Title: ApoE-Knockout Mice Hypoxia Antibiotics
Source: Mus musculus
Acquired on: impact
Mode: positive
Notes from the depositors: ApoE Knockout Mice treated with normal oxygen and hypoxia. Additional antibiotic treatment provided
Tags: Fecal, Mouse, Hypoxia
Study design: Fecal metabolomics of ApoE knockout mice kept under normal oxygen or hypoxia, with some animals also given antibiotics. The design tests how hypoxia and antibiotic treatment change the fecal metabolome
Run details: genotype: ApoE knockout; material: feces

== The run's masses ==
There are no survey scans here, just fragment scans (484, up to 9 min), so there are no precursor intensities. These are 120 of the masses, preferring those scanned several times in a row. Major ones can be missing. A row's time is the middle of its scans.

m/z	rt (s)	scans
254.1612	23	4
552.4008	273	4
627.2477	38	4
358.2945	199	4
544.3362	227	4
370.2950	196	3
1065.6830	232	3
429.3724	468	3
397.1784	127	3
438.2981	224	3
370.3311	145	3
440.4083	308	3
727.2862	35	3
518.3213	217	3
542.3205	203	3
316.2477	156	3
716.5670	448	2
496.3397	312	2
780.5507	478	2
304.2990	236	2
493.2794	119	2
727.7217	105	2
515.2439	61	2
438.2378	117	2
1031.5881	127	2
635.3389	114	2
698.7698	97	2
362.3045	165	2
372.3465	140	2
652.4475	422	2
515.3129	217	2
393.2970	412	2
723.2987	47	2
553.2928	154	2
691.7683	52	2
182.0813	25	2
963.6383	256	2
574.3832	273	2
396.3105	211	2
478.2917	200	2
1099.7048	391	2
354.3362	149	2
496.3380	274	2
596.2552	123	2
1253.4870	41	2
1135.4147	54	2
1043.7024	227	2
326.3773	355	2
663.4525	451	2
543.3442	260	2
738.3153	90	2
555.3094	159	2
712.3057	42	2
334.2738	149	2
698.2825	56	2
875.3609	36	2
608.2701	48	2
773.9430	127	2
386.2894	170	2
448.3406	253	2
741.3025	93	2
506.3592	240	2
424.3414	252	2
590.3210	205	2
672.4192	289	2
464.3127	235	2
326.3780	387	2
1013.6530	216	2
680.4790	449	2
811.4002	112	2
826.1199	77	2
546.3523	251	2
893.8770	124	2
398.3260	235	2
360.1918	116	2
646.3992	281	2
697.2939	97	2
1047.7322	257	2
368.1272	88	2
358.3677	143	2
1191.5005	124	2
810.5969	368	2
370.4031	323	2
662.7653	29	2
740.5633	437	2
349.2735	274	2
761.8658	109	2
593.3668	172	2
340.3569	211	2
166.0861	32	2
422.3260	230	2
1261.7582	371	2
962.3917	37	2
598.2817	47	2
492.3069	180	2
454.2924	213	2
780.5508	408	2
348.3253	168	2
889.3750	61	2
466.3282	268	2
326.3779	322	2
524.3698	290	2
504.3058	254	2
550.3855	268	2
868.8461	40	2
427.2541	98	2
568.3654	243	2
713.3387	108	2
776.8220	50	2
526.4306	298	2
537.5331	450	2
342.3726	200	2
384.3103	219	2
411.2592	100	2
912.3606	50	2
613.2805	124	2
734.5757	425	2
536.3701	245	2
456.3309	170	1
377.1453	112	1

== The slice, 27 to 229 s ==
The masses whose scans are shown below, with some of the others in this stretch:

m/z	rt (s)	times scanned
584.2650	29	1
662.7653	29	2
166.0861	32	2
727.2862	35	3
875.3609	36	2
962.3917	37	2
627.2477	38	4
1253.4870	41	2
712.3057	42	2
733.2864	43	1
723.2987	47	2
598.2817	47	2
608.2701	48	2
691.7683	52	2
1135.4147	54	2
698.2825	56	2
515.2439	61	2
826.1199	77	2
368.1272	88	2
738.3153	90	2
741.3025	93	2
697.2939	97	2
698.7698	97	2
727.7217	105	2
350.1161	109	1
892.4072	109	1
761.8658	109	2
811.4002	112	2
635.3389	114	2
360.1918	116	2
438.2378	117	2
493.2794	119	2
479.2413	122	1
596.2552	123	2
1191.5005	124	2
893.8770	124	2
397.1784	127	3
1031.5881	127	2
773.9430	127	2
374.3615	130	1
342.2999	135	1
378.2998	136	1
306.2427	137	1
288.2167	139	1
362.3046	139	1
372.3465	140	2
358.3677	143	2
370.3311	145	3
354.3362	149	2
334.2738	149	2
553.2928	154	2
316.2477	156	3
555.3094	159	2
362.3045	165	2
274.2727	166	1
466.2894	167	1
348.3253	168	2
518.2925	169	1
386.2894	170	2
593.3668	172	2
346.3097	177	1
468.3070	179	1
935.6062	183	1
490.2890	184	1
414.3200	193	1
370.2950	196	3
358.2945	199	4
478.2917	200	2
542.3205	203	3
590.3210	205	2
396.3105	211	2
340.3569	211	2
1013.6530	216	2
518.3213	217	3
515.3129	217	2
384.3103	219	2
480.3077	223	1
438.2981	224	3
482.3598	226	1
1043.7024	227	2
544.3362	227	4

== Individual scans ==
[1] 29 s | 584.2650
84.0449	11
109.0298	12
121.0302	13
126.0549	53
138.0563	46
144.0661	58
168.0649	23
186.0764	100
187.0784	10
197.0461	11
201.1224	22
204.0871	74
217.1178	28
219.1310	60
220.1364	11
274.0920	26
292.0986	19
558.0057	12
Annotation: Ion C23H42N3O14+, likely [M+H]+ of C23H41N3O14; structure open.
Peak assignments:
292.0986: C6H18N3O10+
274.0920: C11H16NO7+
217.1178: C9H17N2O4+
204.0871: C8H14NO5+
201.1224: C9H17N2O3+
197.0461: C12H7NO2+•
186.0764: C8H12NO4+
168.0649: C8H10NO3+
144.0661: C6H10NO3+
126.0549: C6H8NO2+
84.0449: C4H6NO+

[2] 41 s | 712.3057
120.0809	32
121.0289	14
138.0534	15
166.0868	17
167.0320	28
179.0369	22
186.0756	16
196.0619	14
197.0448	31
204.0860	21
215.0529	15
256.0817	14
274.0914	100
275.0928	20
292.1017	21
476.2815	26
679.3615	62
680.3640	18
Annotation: Fragments with one fitting formula: 166.0868 C9H12NO2+, 120.0809 C8H10N+. No formula scored well. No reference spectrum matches.

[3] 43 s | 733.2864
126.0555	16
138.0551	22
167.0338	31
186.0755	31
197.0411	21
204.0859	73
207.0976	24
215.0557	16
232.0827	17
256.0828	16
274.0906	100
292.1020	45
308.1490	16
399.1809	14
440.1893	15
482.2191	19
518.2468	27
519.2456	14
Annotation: Tentative composition C28H49N2O20+.
Peak assignments:
519.2456: C27H37NO9+•
518.2468: C23H38N2O11+•
399.1809: C23H27O6+
308.1490: C16H22NO5+
292.1020: C11H18NO8+
274.0906: C11H16NO7+
256.0828: C14H12N2O3+•
215.0557: C9H11O6+
207.0976: C7H15N2O5+
204.0859: C8H14NO5+
197.0411: C4H9N2O7+
186.0755: C8H12NO4+
167.0338: C8H7O4+
138.0551: C7H8NO2+
126.0555: C6H8NO2+

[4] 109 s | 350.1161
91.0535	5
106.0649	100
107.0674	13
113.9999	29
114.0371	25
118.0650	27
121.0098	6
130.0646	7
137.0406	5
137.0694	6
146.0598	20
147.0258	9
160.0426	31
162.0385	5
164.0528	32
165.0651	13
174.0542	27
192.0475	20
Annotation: C16H19N3O4S, seen as [M+H]+. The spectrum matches Ampicillin, CC1(C)SC2C(NC(=O)C(N)c3ccccc3)C(=O)N2C1C(=O)O (MSI level 2). Stereochemistry is not determined. Class: Organoheterocyclic compounds / Lactams.
Peak assignments:
192.0475: C10H10NOS+
174.0542: C10H8NO2+
165.0651: C8H9N2O2+
164.0528: C9H10NS+
160.0426: C6H10NO2S+
147.0258: C9H7S+
146.0598: C9H8NO+
121.0098: C7H5S+
118.0650: C8H8N+
114.0371: C5H8NS+
113.9999: C4H4NOS+
106.0649: C7H8N+ (piece *C(N)c1ccccc1)
91.0535: C7H7+ benzyl/tropylium

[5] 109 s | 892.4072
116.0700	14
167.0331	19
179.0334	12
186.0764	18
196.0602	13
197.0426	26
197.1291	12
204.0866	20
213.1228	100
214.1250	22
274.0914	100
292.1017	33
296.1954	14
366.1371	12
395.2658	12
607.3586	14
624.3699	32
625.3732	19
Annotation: Fragments with one fitting formula: 116.0700 C5H10NO2+. No formula scored well. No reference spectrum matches.

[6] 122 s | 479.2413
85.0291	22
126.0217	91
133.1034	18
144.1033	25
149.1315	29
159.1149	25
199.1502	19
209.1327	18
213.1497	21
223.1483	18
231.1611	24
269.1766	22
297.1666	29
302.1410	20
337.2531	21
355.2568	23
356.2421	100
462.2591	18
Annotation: Fragments with one fitting formula: 85.0291 C4H5O2+. No formula scored well. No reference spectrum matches.

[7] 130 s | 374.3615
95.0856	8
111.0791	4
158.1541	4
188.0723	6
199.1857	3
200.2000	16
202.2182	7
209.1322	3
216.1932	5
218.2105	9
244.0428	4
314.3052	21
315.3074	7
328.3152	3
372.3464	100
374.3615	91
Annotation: Tentative composition C22H48NO3+.

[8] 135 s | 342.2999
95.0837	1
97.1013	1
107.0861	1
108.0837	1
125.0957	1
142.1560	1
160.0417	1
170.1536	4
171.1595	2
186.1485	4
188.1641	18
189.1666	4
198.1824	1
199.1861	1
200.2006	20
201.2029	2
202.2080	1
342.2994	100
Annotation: The ion is C20H40NO3+.
Peak assignments:
342.2994: precursor
200.2006: C12H26NO+
188.1641: C10H22NO2+
186.1485: C10H20NO2+
170.1536: C10H20NO+
125.0957: C8H13O+
107.0861: C8H11+
97.1013: C7H13+

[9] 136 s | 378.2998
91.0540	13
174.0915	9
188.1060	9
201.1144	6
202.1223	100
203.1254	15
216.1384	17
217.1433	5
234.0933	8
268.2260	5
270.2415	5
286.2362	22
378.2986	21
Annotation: Tentative composition C23H40NO3+.
Peak assignments:
378.2986: precursor
286.2362: C16H32NO3+ (loss of C7H8)
270.2415: C16H32NO2+
268.2260: C16H30NO2+
202.1223: C13H16NO+
188.1060: C12H14NO+
174.0915: C11H12NO+
91.0540: C7H7+

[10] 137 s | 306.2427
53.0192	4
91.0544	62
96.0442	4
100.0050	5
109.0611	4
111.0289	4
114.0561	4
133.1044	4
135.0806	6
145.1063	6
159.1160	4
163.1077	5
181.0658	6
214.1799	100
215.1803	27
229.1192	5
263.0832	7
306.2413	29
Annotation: The ion is C19H32NO2+.
Peak assignments:
306.2413: precursor
214.1799: C12H24NO2+ (loss of C7H8)
135.0806: C9H11O+
91.0544: C7H7+

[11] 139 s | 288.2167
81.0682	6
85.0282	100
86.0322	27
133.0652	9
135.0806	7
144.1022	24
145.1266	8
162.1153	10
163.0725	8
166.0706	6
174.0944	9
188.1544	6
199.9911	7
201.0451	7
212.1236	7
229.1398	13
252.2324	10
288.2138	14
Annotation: The ion is C15H30NO4+.
Peak assignments:
288.2138: precursor
144.1022: C7H14NO2+
135.0806: C9H11O+
133.0652: C9H9O+
85.0282: C4H5O2+

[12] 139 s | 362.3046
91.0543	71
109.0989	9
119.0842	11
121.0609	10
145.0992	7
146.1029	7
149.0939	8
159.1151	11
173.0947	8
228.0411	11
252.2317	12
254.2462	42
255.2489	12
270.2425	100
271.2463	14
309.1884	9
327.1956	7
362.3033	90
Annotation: The ion is C23H40NO2+.
Peak assignments:
362.3033: precursor
270.2425: C16H32NO2+ (loss of C7H8)
254.2462: C16H32NO+
252.2317: C16H30NO+
91.0543: C7H7+

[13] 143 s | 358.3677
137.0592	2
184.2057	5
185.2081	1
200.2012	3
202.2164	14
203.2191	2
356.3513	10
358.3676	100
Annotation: Ion C22H48NO2+, likely [M]+ of C22H48NO2; structure open.
Chance of each structure for C22H48NO2 [M]+:
C[N+](C)(CCCCCCCCCCO)CCCCCCCCCCO (in silico): 0.19
none of these: 0.81
Peak assignments:
358.3676: precursor
202.2164: C12H28NO+
200.2012: C12H26NO+
184.2057: C12H26N+

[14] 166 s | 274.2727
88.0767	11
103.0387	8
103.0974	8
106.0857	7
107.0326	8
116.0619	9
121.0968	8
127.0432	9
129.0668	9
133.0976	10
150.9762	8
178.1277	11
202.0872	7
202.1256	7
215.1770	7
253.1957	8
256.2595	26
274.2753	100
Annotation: Fragments with one fitting formula: 106.0857 C4H12NO2+, 103.0974 C3H11N4+. No formula scored well. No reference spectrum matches.

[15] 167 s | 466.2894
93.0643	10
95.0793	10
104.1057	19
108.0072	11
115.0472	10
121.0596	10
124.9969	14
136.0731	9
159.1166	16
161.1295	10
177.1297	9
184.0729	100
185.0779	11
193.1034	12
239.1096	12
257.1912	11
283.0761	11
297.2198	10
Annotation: [M+H]+ of LPC 14:1, C22H44NO7P (rule-based lipid annotation).
Peak assignments:
184.0729: C5H15NO4P+
159.1166: C12H15+

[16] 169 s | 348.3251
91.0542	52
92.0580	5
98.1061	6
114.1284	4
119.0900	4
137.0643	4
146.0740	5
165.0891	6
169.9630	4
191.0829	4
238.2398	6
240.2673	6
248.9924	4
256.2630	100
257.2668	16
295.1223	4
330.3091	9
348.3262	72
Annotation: The ion is C23H42NO+. Class: Benzene and substituted derivatives.
Peak assignments:
348.3262: precursor
256.2630: C16H34NO+ (loss of C7H8)
240.2673: C16H34N+
114.1284: C7H16N+
91.0542: C7H7+

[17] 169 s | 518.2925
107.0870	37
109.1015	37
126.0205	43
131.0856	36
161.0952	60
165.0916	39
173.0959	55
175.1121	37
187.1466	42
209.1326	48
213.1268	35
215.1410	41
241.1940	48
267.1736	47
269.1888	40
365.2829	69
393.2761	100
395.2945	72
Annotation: Tentative composition C29H44NO5S+.
Peak assignments:
395.2945: C27H39O2+
365.2829: C26H37O+
269.1888: C19H25O+
267.1736: C19H23O+
241.1940: C18H25+
213.1268: C15H17O+
209.1326: C16H17+
175.1121: C12H15O+
173.0959: C12H13O+
165.0916: C10H13O2+
161.0952: C11H13O+
131.0856: C10H11+
109.1015: C8H13+

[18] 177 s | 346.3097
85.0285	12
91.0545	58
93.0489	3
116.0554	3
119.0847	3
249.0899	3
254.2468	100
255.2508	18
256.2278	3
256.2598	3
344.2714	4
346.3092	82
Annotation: Candidate ion formulas, none certain: C23H40NO+ 0.59. If right, neutral C23H39NO, [M+H]+. If C23H40NO+: assigned ions: 254.2468 C16H32NO+, 91.0545 C7H7+. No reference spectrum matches.

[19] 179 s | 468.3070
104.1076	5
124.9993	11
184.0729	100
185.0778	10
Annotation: lysophosphatidylcholine; LPC 14:0; C22H46NO7P; [M+H]+. Branching and the place of the chain on the backbone are not determined.
Peak assignments:
184.0729: C5H15NO4P+
124.9993: C2H6O4P+
104.1076: C5H14NO+

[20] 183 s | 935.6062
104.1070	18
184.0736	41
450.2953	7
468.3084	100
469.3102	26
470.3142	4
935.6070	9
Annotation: Elutes with scan 19, and the two masses fit one molecule, C22H46NO7P, as [M+H]+ there and [2M+H]+ here. The ion is then C44H93N2O14P2+.
Peak assignments:
935.6070: precursor
450.2953: C22H45NO6P+
184.0736: C5H15NO4P+
104.1070: C5H14NO+

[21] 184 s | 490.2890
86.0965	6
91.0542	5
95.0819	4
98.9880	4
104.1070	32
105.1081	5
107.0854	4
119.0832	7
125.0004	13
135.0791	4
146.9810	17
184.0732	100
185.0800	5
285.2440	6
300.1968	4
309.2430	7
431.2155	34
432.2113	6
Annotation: Appears at about the same time as scan 19, and together they fit one molecule, C22H46NO7P, as [M+H]+ there and [M+Na]+ here. So this ion is probably C22H46NNaO7P+.
Peak assignments:
432.2113: C18H36NNaO7P+ (loss of C4H10)
431.2155: C19H37NaO7P+ (loss of C3H9N)
309.2430: C19H33O3+
300.1968: C19H26NO2+
185.0800: C9H13O4+
146.9810: C2H5NaO4P+
104.1070: C5H14NO+
91.0542: C7H7+
86.0965: C5H12N+

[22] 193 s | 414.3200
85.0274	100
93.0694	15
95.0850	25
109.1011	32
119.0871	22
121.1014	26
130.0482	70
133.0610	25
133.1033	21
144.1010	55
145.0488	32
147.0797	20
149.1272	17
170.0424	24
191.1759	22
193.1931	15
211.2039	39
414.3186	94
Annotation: Level 3: CAR 16:1;O | C23H43NO5 | [M+H]+.
Peak assignments:
414.3186: precursor
147.0797: C10H11O+
145.0488: C6H9O4+
144.1010: C7H14NO2+
121.1014: C9H13+
109.1011: C8H13+
95.0850: C7H11+
93.0694: C7H9+
85.0274: C4H5O2+

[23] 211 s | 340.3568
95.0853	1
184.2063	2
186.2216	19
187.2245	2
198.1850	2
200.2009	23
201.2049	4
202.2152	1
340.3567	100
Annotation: Ion C22H46NO+, likely [M]+ of C22H46NO; structure open.
Chance of each structure for C22H46NO [M]+:
CCCCCCCCCC[N+](C)(C)CCCCCCCCC(C)=O (in silico): 0.21
none of these: 0.79
Peak assignments:
340.3567: precursor
200.2009: C12H26NO+
198.1850: C12H24NO+
186.2216: C12H28N+
184.2063: C12H26N+

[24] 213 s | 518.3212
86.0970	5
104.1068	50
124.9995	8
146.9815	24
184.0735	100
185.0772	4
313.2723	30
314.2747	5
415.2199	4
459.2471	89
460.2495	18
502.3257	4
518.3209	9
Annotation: The ion is C24H50NNaO7P+. Class: Glycerophospholipids.
Peak assignments:
518.3209: precursor
459.2471: C21H41NaO7P+ (loss of C3H9N)
313.2723: C19H37O3+
146.9815: C2H5NaO4P+
104.1068: C5H14NO+
86.0970: C5H12N+

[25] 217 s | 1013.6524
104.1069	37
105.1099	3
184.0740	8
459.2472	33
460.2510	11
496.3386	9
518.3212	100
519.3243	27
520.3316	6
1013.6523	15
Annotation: The ion is C48H100N2NaO14P2+. Class: Glycerophospholipids.
Peak assignments:
1013.6523: precursor
104.1069: C5H14NO+

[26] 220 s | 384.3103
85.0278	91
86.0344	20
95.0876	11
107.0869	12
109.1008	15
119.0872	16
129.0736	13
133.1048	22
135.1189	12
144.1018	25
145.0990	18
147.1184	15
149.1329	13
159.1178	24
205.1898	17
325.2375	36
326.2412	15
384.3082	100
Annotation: Lipid: CAR 15:1 (C22H41NO4, [M+H]+).
Peak assignments:
384.3082: precursor
325.2375: C19H33O4+ (loss of C3H9N)
149.1329: C11H17+
144.1018: C7H14NO2+
109.1008: C8H13+
85.0278: C4H5O2+

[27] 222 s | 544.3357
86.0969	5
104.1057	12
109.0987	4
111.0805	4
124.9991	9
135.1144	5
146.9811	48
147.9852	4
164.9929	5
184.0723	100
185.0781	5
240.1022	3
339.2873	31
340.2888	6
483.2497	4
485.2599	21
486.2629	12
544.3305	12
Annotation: The ion is C26H52NNaO7P+. Class: Glycerophospholipids.
Peak assignments:
544.3305: precursor
164.9929: C2H7NaO5P+
146.9811: C2H5NaO4P+
111.0805: C7H11O+
86.0969: C5H12N+

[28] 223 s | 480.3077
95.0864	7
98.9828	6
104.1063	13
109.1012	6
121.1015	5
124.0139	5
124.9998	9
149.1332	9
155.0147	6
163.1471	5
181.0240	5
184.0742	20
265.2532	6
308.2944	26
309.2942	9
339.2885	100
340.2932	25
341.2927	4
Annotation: The ion is C23H47NO7P+. Class: Glycerophospholipids.
Peak assignments:
339.2885: C21H39O3+
308.2944: C20H38NO+
265.2532: C18H33O+
163.1471: C12H19+
149.1332: C11H17+
124.9998: C2H6O4P+
121.1015: C9H13+
109.1012: C8H13+
104.1063: C5H14NO+

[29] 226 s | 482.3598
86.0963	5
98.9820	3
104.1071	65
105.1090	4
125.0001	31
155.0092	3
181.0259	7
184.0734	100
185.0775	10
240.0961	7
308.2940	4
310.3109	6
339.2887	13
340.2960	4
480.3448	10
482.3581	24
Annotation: Level 3: C24H52NO6P | [M+H]+ | LPC O-16:0 or isomer. (ether lysophosphatidylcholine).
Peak assignments:
482.3581: precursor
184.0734: C5H15NO4P+
181.0259: C5H10O5P+
125.0001: C2H6O4P+
104.1071: C5H14NO+

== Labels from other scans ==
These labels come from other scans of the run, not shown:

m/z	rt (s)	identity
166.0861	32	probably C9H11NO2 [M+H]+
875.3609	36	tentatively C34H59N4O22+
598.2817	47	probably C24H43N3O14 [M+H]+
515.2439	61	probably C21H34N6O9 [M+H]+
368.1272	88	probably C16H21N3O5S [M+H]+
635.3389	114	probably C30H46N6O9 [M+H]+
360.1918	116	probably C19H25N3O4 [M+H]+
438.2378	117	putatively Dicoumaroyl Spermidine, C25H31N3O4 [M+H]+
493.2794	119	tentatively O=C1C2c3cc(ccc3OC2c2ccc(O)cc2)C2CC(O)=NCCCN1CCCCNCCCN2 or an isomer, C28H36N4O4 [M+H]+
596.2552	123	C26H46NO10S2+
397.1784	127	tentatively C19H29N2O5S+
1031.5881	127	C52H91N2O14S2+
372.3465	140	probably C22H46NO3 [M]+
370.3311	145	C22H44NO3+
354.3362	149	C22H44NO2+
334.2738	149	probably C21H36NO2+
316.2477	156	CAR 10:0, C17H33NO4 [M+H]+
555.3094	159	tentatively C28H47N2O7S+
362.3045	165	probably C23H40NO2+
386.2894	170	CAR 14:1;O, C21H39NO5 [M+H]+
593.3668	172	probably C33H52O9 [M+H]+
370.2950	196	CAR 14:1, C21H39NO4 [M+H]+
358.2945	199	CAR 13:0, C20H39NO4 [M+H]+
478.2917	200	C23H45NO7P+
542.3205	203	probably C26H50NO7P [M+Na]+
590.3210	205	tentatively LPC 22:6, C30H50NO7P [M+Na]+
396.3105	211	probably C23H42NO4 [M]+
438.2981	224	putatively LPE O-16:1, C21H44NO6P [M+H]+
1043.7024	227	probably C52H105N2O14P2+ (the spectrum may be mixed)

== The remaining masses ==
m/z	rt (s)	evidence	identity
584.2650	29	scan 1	probably C23H41N3O14 [M+H]+
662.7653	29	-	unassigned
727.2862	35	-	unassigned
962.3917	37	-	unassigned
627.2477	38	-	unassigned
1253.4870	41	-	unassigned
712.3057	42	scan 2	unassigned
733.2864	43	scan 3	tentatively C28H49N2O20+
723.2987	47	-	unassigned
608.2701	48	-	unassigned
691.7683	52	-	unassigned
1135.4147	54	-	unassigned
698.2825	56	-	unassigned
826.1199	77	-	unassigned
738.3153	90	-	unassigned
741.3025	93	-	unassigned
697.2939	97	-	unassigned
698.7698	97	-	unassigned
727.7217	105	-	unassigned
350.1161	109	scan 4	putatively Ampicillin, C16H19N3O4S [M+H]+
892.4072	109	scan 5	unassigned
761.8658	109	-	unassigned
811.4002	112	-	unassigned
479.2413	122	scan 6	unassigned
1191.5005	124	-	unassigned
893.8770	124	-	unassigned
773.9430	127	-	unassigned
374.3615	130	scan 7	tentatively C22H48NO3+
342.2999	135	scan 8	C20H40NO3+
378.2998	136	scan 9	tentatively C23H40NO3+
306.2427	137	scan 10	C19H32NO2+
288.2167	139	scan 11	C15H30NO4+
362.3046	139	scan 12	C23H40NO2+
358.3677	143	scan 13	probably C22H48NO2 [M]+
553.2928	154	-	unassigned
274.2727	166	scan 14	unassigned
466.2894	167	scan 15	LPC 14:1, C22H44NO7P [M+H]+
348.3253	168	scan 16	C23H42NO+
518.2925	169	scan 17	tentatively C29H44NO5S+
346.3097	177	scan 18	unassigned
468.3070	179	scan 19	LPC 14:0, C22H46NO7P [M+H]+
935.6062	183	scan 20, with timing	probably [2M+H]+ of the molecule that gives 468.3070 (LPC 14:0)
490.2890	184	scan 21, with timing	probably [M+Na]+ of the molecule that gives 468.3070 (LPC 14:0)
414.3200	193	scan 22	CAR 16:1;O, C23H43NO5 [M+H]+
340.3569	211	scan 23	probably C22H46NO [M]+
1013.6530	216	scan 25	C48H100N2NaO14P2+
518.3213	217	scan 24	C24H50NNaO7P+
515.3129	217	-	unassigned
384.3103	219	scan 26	CAR 15:1, C22H41NO4 [M+H]+
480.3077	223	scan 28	C23H47NO7P+
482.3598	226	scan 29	tentatively LPC O-16:0 or an isomer, C24H52NO6P [M+H]+
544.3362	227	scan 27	C26H52NNaO7P+

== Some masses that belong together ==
- At 179 s, 3 masses probably come from one molecule, LPC 14:0 (C22H46NO7P): 468.3070 [M+H]+, 490.2890 [M+Na]+ and 935.6062 [2M+H]+.